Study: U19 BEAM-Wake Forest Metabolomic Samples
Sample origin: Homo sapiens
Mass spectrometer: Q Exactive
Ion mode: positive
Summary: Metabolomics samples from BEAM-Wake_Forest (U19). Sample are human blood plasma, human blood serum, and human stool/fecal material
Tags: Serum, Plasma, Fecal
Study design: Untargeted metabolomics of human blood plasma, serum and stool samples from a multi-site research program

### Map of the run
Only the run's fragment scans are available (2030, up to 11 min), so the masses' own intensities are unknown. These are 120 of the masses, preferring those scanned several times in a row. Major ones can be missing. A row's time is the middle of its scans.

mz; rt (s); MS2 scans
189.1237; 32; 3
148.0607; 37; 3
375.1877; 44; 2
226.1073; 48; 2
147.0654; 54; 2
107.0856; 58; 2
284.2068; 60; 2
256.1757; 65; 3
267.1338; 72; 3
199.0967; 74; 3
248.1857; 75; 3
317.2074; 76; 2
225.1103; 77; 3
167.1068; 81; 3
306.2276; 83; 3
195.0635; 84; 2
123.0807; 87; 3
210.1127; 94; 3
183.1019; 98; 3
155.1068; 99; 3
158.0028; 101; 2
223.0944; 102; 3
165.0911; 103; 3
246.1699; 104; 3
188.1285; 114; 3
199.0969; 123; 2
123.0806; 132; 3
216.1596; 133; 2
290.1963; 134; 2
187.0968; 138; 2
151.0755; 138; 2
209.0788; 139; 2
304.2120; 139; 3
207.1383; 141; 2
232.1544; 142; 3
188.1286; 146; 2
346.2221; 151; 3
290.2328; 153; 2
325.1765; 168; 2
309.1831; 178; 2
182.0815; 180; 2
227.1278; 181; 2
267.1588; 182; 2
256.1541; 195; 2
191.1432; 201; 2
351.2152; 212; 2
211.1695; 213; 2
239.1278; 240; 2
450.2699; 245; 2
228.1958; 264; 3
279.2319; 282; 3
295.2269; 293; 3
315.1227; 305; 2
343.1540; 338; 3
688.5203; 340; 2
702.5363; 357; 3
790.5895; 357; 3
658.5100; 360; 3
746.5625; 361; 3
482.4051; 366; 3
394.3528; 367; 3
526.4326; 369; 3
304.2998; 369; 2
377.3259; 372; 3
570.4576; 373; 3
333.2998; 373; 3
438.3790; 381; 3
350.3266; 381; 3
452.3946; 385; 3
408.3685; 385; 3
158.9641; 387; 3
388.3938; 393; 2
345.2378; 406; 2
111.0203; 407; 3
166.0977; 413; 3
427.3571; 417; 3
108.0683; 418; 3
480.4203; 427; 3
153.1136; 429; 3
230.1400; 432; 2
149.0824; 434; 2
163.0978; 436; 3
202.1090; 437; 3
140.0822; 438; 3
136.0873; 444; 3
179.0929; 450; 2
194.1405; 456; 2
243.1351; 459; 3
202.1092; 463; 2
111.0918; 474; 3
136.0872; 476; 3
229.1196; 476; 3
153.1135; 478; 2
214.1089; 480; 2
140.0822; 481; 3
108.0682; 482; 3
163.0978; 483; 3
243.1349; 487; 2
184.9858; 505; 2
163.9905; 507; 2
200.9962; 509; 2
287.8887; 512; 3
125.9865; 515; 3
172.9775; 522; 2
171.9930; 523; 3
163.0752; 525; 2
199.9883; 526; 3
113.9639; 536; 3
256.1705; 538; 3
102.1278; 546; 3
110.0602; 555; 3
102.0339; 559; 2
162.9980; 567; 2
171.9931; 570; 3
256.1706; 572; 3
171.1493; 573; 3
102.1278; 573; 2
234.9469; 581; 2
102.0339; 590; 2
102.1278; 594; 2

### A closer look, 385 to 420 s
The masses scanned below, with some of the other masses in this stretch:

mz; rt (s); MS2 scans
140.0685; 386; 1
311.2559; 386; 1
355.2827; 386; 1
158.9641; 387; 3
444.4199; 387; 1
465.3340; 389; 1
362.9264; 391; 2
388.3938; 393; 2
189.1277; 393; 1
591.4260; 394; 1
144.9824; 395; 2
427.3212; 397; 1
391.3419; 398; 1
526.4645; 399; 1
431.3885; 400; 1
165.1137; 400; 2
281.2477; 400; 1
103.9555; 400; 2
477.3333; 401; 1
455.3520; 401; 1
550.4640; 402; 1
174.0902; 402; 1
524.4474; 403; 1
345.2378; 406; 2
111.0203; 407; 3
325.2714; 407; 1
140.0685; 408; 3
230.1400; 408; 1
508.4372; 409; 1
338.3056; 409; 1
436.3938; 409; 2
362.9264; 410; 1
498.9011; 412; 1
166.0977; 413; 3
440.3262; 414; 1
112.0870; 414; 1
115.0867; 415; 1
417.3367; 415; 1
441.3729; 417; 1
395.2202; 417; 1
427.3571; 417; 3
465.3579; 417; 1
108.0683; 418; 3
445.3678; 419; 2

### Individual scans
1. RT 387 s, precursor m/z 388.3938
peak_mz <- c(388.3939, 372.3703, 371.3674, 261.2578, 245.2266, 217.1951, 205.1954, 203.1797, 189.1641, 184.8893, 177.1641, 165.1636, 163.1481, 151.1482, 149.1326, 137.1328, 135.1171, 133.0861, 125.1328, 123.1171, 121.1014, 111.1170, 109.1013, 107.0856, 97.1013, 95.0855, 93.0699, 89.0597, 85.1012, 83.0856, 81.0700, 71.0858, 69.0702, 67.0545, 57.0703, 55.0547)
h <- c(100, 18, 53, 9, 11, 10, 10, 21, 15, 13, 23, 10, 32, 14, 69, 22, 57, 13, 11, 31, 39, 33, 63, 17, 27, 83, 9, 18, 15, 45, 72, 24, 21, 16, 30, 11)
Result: Ion formula C27H50N+; adduct and structure open. (p = 1.00). Class: Steroids and steroid derivatives.
Assigned peaks:
55.0547 = C4H7+
57.0703 = C4H9+
67.0545 = C5H7+
69.0702 = C5H9+
71.0858 = C5H11+
81.0700 = C6H9+
83.0856 = C6H11+
85.1012 = C6H13+
93.0699 = C7H9+
95.0855 = C7H11+
97.1013 = C7H13+
107.0856 = C8H11+
109.1013 = C8H13+
111.1170 = C8H15+
121.1014 = C9H13+
123.1171 = C9H15+
125.1328 = C9H17+
135.1171 = C10H15+
137.1328 = C10H17+
149.1326 = C11H17+
151.1482 = C11H19+
163.1481 = C12H19+
165.1636 = C12H21+
177.1641 = C13H21+
189.1641 = C14H21+
203.1797 = C15H23+
205.1954 = C15H25+
217.1951 = C16H25+
245.2266 = C18H29+
261.2578 = C19H33+
371.3674 = C27H47+ (loss of NH3)
388.3939 = C27H50N+ (precursor)

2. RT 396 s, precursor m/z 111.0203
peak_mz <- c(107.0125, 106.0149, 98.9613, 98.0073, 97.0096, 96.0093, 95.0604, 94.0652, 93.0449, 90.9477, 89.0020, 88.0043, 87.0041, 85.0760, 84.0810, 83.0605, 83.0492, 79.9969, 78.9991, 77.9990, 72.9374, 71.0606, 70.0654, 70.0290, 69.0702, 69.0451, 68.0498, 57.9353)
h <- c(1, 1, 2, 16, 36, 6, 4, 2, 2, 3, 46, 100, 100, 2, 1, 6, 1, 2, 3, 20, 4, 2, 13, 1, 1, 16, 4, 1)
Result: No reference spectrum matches. No confident formula.

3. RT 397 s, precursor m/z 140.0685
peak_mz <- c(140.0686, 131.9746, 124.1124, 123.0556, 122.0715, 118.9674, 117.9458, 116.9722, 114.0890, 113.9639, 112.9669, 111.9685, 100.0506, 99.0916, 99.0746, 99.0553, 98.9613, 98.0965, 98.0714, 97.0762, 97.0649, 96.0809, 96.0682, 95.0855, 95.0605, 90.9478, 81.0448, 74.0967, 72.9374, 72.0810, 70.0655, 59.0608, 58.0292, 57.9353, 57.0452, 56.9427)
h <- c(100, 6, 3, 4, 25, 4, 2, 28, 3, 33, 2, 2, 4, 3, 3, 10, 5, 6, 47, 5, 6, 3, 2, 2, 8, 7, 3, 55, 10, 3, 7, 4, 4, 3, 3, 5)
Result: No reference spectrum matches. No confident formula. Small ions: 100.0506 C3H6N3O+, 99.0553 C4H7N2O+, 98.0714 C4H8N3+, 95.0605 C5H7N2+, 81.0448 C4H5N2+, 72.0810 C4H10N+, 70.0655 C4H8N+, 59.0608 C2H7N2+, 58.0292 C2H4NO+.

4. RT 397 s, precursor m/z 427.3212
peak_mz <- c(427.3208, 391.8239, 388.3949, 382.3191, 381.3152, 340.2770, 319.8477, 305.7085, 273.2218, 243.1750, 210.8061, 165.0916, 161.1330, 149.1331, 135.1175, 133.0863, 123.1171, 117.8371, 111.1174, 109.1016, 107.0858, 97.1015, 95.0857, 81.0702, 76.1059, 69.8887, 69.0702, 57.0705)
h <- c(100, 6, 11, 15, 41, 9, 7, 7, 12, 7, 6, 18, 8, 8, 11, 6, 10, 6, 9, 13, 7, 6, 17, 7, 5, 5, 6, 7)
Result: Ion formula C28H43O3+; adduct and structure open. (p = 0.98).
Assigned peaks:
57.0705 = C4H9+
69.0702 = C5H9+
81.0702 = C6H9+
95.0857 = C7H11+
97.1015 = C7H13+
107.0858 = C8H11+
109.1016 = C8H13+
111.1174 = C8H15+
123.1171 = C9H15+
135.1175 = C10H15+
149.1331 = C11H17+
161.1330 = C12H17+
165.0916 = C10H13O2+
243.1750 = C17H23O+
273.2218 = C19H29O+
340.2770 = C24H36O+•
381.3152 = C27H41O+ (loss of CH2O2)
427.3208 = C28H43O3+ (precursor)

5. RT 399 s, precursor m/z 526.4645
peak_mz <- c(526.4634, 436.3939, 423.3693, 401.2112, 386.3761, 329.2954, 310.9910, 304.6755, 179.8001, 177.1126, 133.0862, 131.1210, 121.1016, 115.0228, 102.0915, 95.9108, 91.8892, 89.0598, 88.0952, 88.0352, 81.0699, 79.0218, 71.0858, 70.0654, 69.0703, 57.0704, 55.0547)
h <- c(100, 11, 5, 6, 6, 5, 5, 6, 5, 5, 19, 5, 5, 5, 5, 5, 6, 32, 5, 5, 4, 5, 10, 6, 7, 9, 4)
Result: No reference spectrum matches. No confident formula. Small ions: 133.0862 C6H13O3+, 121.1016 C9H13+, 102.0915 C5H12NO+, 89.0598 C4H9O2+, 81.0699 C6H9+, 71.0858 C5H11+, 70.0654 C4H8N+, 69.0703 C5H9+, 57.0704 C4H9+, 55.0547 C4H7+.

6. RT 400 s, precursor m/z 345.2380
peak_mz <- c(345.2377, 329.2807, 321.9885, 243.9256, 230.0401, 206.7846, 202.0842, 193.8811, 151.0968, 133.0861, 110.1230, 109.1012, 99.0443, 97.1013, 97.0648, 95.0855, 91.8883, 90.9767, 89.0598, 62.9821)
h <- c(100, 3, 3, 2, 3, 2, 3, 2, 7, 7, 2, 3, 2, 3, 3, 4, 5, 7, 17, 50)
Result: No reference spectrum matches. No confident formula. Small ions: 151.0968 C6H15O4+, 133.0861 C6H13O3+, 109.1012 C8H13+, 97.1013 C7H13+, 97.0648 C6H9O+, 95.0855 C7H11+, 89.0598 C4H9O2+.

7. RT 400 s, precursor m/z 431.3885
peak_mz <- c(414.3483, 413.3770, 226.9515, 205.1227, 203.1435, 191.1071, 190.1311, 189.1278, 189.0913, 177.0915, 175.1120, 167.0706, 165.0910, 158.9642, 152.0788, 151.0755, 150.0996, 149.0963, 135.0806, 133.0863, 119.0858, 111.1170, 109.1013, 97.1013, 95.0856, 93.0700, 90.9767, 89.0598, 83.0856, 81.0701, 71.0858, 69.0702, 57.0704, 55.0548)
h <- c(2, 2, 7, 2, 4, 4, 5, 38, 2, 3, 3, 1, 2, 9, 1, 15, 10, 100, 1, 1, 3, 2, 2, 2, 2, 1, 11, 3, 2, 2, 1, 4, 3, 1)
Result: Ion formula C29H51O2+; adduct and structure open. (p = 0.96).
Assigned peaks:
69.0702 = C5H9+
149.0963 = C10H13O+
151.0755 = C9H11O2+
189.1278 = C13H17O+
191.1071 = C12H15O2+

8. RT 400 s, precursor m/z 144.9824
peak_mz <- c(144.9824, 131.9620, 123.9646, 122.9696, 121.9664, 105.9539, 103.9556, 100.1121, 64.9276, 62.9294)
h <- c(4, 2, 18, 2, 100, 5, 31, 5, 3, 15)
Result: Likely inorganic or metal-containing ion. (p = 0.80)

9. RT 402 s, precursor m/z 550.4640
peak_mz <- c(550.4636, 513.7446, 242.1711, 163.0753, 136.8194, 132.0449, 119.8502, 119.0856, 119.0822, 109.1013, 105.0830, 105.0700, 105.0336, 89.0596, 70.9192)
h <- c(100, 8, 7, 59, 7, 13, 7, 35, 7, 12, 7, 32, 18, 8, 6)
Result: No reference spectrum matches. No confident formula. Small ions: 119.0856 C9H11+, 109.1013 C8H13+, 105.0700 C8H9+, 89.0596 C4H9O2+.

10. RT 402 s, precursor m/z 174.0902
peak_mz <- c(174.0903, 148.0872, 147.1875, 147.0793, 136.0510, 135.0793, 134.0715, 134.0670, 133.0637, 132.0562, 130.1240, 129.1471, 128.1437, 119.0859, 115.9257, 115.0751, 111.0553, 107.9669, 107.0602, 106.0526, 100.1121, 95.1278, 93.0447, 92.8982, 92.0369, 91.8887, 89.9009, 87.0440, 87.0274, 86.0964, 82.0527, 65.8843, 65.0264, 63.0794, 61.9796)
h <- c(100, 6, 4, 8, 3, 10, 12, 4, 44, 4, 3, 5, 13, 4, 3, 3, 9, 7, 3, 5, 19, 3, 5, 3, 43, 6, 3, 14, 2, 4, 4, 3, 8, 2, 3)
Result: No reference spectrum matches. No confident formula. Precursor loses HCN to 147.0793. Small ions: 134.0715 C7H8N3+, 132.0562 C7H6N3+, 119.0859 C9H11+, 115.0751 C6H11O2+, 107.0602 C6H7N2+, 100.1121 C6H14N+, 86.0964 C5H12N+.

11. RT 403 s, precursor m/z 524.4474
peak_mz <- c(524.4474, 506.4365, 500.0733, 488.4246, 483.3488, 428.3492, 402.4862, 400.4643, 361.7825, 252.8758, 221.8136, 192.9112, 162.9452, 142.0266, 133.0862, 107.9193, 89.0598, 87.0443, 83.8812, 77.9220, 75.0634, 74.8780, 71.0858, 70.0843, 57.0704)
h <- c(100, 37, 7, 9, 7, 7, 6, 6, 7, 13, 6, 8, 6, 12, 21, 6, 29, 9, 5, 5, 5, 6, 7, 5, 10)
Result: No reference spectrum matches. No confident formula. Precursor loses H2O to 506.4365. Small ions: 133.0862 C6H13O3+, 89.0598 C4H9O2+, 87.0443 C4H7O2+, 71.0858 C5H11+, 57.0704 C4H9+.

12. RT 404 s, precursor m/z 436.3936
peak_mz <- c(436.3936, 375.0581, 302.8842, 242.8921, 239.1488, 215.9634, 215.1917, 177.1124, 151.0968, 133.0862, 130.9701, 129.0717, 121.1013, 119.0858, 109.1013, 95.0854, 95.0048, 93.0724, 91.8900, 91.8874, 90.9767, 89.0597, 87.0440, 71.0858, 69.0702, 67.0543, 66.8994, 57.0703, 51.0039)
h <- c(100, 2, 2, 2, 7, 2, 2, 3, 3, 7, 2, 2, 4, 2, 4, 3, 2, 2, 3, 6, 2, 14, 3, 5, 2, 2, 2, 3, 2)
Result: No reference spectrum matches. No confident formula. Small ions: 151.0968 C6H15O4+, 133.0862 C6H13O3+, 121.1013 C9H13+, 119.0858 C9H11+, 109.1013 C8H13+, 95.0854 C7H11+, 89.0597 C4H9O2+, 87.0440 C4H7O2+, 71.0858 C5H11+, 69.0702 C5H9+, 67.0543 C5H7+, 57.0703 C4H9+.

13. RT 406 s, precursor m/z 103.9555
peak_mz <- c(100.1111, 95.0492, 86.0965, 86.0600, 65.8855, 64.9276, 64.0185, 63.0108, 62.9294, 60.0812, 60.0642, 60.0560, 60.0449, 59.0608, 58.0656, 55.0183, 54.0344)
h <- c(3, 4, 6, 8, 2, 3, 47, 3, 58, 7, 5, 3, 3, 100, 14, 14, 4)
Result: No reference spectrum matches. No confident formula.

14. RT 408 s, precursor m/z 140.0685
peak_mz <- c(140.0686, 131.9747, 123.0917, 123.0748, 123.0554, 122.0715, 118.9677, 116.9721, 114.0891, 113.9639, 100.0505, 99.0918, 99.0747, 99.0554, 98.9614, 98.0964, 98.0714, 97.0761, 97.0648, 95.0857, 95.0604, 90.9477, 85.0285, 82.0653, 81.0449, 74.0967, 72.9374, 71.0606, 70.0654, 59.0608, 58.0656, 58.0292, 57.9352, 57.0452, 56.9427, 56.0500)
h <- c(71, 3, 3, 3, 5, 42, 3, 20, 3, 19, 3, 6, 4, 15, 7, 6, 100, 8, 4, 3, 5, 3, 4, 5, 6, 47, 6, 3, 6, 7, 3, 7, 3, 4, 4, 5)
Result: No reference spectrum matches. No confident formula. Small ions: 99.0554 C4H7N2O+, 98.0714 C4H8N3+, 81.0449 C4H5N2+, 70.0654 C4H8N+, 59.0608 C2H7N2+, 58.0292 C2H4NO+, 56.0500 C3H6N+.

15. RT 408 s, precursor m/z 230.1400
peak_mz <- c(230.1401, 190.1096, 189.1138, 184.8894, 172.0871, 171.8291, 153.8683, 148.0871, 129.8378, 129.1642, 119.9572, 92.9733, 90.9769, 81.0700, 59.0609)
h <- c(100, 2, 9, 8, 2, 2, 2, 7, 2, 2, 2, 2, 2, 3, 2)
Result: Ion formula C12H16N5+; adduct and structure open. This scan alone may not settle the call. (p = 0.92).
Assigned peaks:
59.0609 = C2H7N2+
81.0700 = C6H9+
148.0871 = C8H10N3+ (loss of C4H6N2)
172.0871 = C10H10N3+ (loss of C2H6N2)
189.1138 = C10H13N4+ (loss of C2H3N)
190.1096 = C9H12N5+ (loss of C3H4)
230.1401 = C12H16N5+ (precursor)

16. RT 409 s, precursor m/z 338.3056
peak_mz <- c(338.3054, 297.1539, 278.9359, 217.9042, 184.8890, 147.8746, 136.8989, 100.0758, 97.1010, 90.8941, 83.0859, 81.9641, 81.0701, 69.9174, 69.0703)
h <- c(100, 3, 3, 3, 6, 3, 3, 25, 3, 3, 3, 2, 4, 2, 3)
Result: Ion formula C21H40NO2+; adduct and structure open. (p = 0.93).
Assigned peaks:
69.0703 = C5H9+
81.0701 = C6H9+
83.0859 = C6H11+
97.1010 = C7H13+
100.0758 = C5H10NO+
338.3054 = C21H40NO2+ (precursor)

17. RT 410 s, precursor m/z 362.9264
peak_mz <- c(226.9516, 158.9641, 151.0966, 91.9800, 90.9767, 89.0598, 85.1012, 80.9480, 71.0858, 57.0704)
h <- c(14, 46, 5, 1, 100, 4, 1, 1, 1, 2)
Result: Likely salt cluster ion. (p = 0.94)

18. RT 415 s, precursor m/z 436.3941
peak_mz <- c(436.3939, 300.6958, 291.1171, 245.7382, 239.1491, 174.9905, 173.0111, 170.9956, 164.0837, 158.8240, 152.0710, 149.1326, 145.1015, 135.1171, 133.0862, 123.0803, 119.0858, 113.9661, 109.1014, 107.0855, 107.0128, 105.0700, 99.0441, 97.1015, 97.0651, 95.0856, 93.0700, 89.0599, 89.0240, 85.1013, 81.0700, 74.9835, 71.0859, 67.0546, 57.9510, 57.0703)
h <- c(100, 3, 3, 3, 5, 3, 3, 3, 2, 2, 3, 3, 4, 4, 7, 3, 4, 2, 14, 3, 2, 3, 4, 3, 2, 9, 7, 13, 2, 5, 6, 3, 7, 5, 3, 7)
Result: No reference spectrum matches. No confident formula. Small ions: 152.0710 C8H10NO2+, 149.1326 C11H17+, 145.1015 C11H13+, 135.1171 C10H15+, 133.0862 C6H13O3+, 123.0803 C8H11O+, 119.0858 C9H11+, 109.1014 C8H13+, 107.0855 C8H11+, 105.0700 C8H9+, 99.0441 C5H7O2+, 97.1015 C7H13+, 97.0651 C6H9O+, 95.0856 C7H11+, 93.0700 C7H9+, 89.0599 C4H9O2+, 85.1013 C6H13+, 81.0700 C6H9+, 71.0859 C5H11+, 67.0546 C5H7+, 57.0703 C4H9+.

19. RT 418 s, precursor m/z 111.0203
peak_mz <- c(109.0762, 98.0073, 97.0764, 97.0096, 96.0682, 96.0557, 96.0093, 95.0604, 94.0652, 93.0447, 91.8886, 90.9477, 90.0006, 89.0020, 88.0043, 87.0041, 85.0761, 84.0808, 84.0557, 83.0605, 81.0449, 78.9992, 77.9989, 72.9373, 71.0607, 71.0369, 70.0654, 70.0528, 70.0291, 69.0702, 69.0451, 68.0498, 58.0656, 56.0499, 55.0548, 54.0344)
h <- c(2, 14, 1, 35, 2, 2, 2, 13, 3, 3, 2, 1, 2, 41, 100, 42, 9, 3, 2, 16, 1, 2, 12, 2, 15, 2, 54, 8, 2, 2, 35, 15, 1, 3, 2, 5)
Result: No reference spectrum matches. No confident formula.

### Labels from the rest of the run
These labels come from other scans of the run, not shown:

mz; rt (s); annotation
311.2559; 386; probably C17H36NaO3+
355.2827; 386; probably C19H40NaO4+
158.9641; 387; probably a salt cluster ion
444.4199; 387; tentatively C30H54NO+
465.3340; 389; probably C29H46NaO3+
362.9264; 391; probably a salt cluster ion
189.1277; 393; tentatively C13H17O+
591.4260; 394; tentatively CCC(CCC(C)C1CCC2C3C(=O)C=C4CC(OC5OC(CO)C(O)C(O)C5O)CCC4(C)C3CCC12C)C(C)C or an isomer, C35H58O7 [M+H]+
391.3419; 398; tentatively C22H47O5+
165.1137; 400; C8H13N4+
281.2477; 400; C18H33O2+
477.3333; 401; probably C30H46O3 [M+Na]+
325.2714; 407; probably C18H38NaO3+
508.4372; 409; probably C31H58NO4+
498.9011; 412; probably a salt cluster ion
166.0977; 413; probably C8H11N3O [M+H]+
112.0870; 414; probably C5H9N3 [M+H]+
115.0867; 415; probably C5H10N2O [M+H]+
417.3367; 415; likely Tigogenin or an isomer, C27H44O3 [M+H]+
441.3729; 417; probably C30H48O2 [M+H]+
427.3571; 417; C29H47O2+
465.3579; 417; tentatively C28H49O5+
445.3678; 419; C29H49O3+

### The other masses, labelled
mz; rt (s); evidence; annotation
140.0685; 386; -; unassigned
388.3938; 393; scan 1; C27H50N+
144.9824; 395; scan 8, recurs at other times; probably an inorganic or metal-containing ion (perhaps background, or a peak's tail)
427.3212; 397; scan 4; C28H43O3+
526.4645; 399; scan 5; unassigned
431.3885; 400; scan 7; C29H51O2+
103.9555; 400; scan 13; unassigned
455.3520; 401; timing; probably [M+H]+ of the molecule that gives 477.3333 (C30H46O3)
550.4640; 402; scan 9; unassigned
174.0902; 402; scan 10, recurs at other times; unassigned (perhaps background, or a peak's tail)
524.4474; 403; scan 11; unassigned
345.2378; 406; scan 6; unassigned
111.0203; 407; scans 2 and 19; unassigned
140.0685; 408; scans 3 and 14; unassigned
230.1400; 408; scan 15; probably C12H16N5+
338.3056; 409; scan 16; C21H40NO2+
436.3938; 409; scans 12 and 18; unassigned
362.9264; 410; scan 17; probably a salt cluster ion
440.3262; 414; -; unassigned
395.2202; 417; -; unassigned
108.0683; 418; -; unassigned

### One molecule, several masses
- At 401 s, 2 masses probably come from one molecule, C30H46O3: 477.3333 [M+Na]+ and 455.3520 [M+H]+.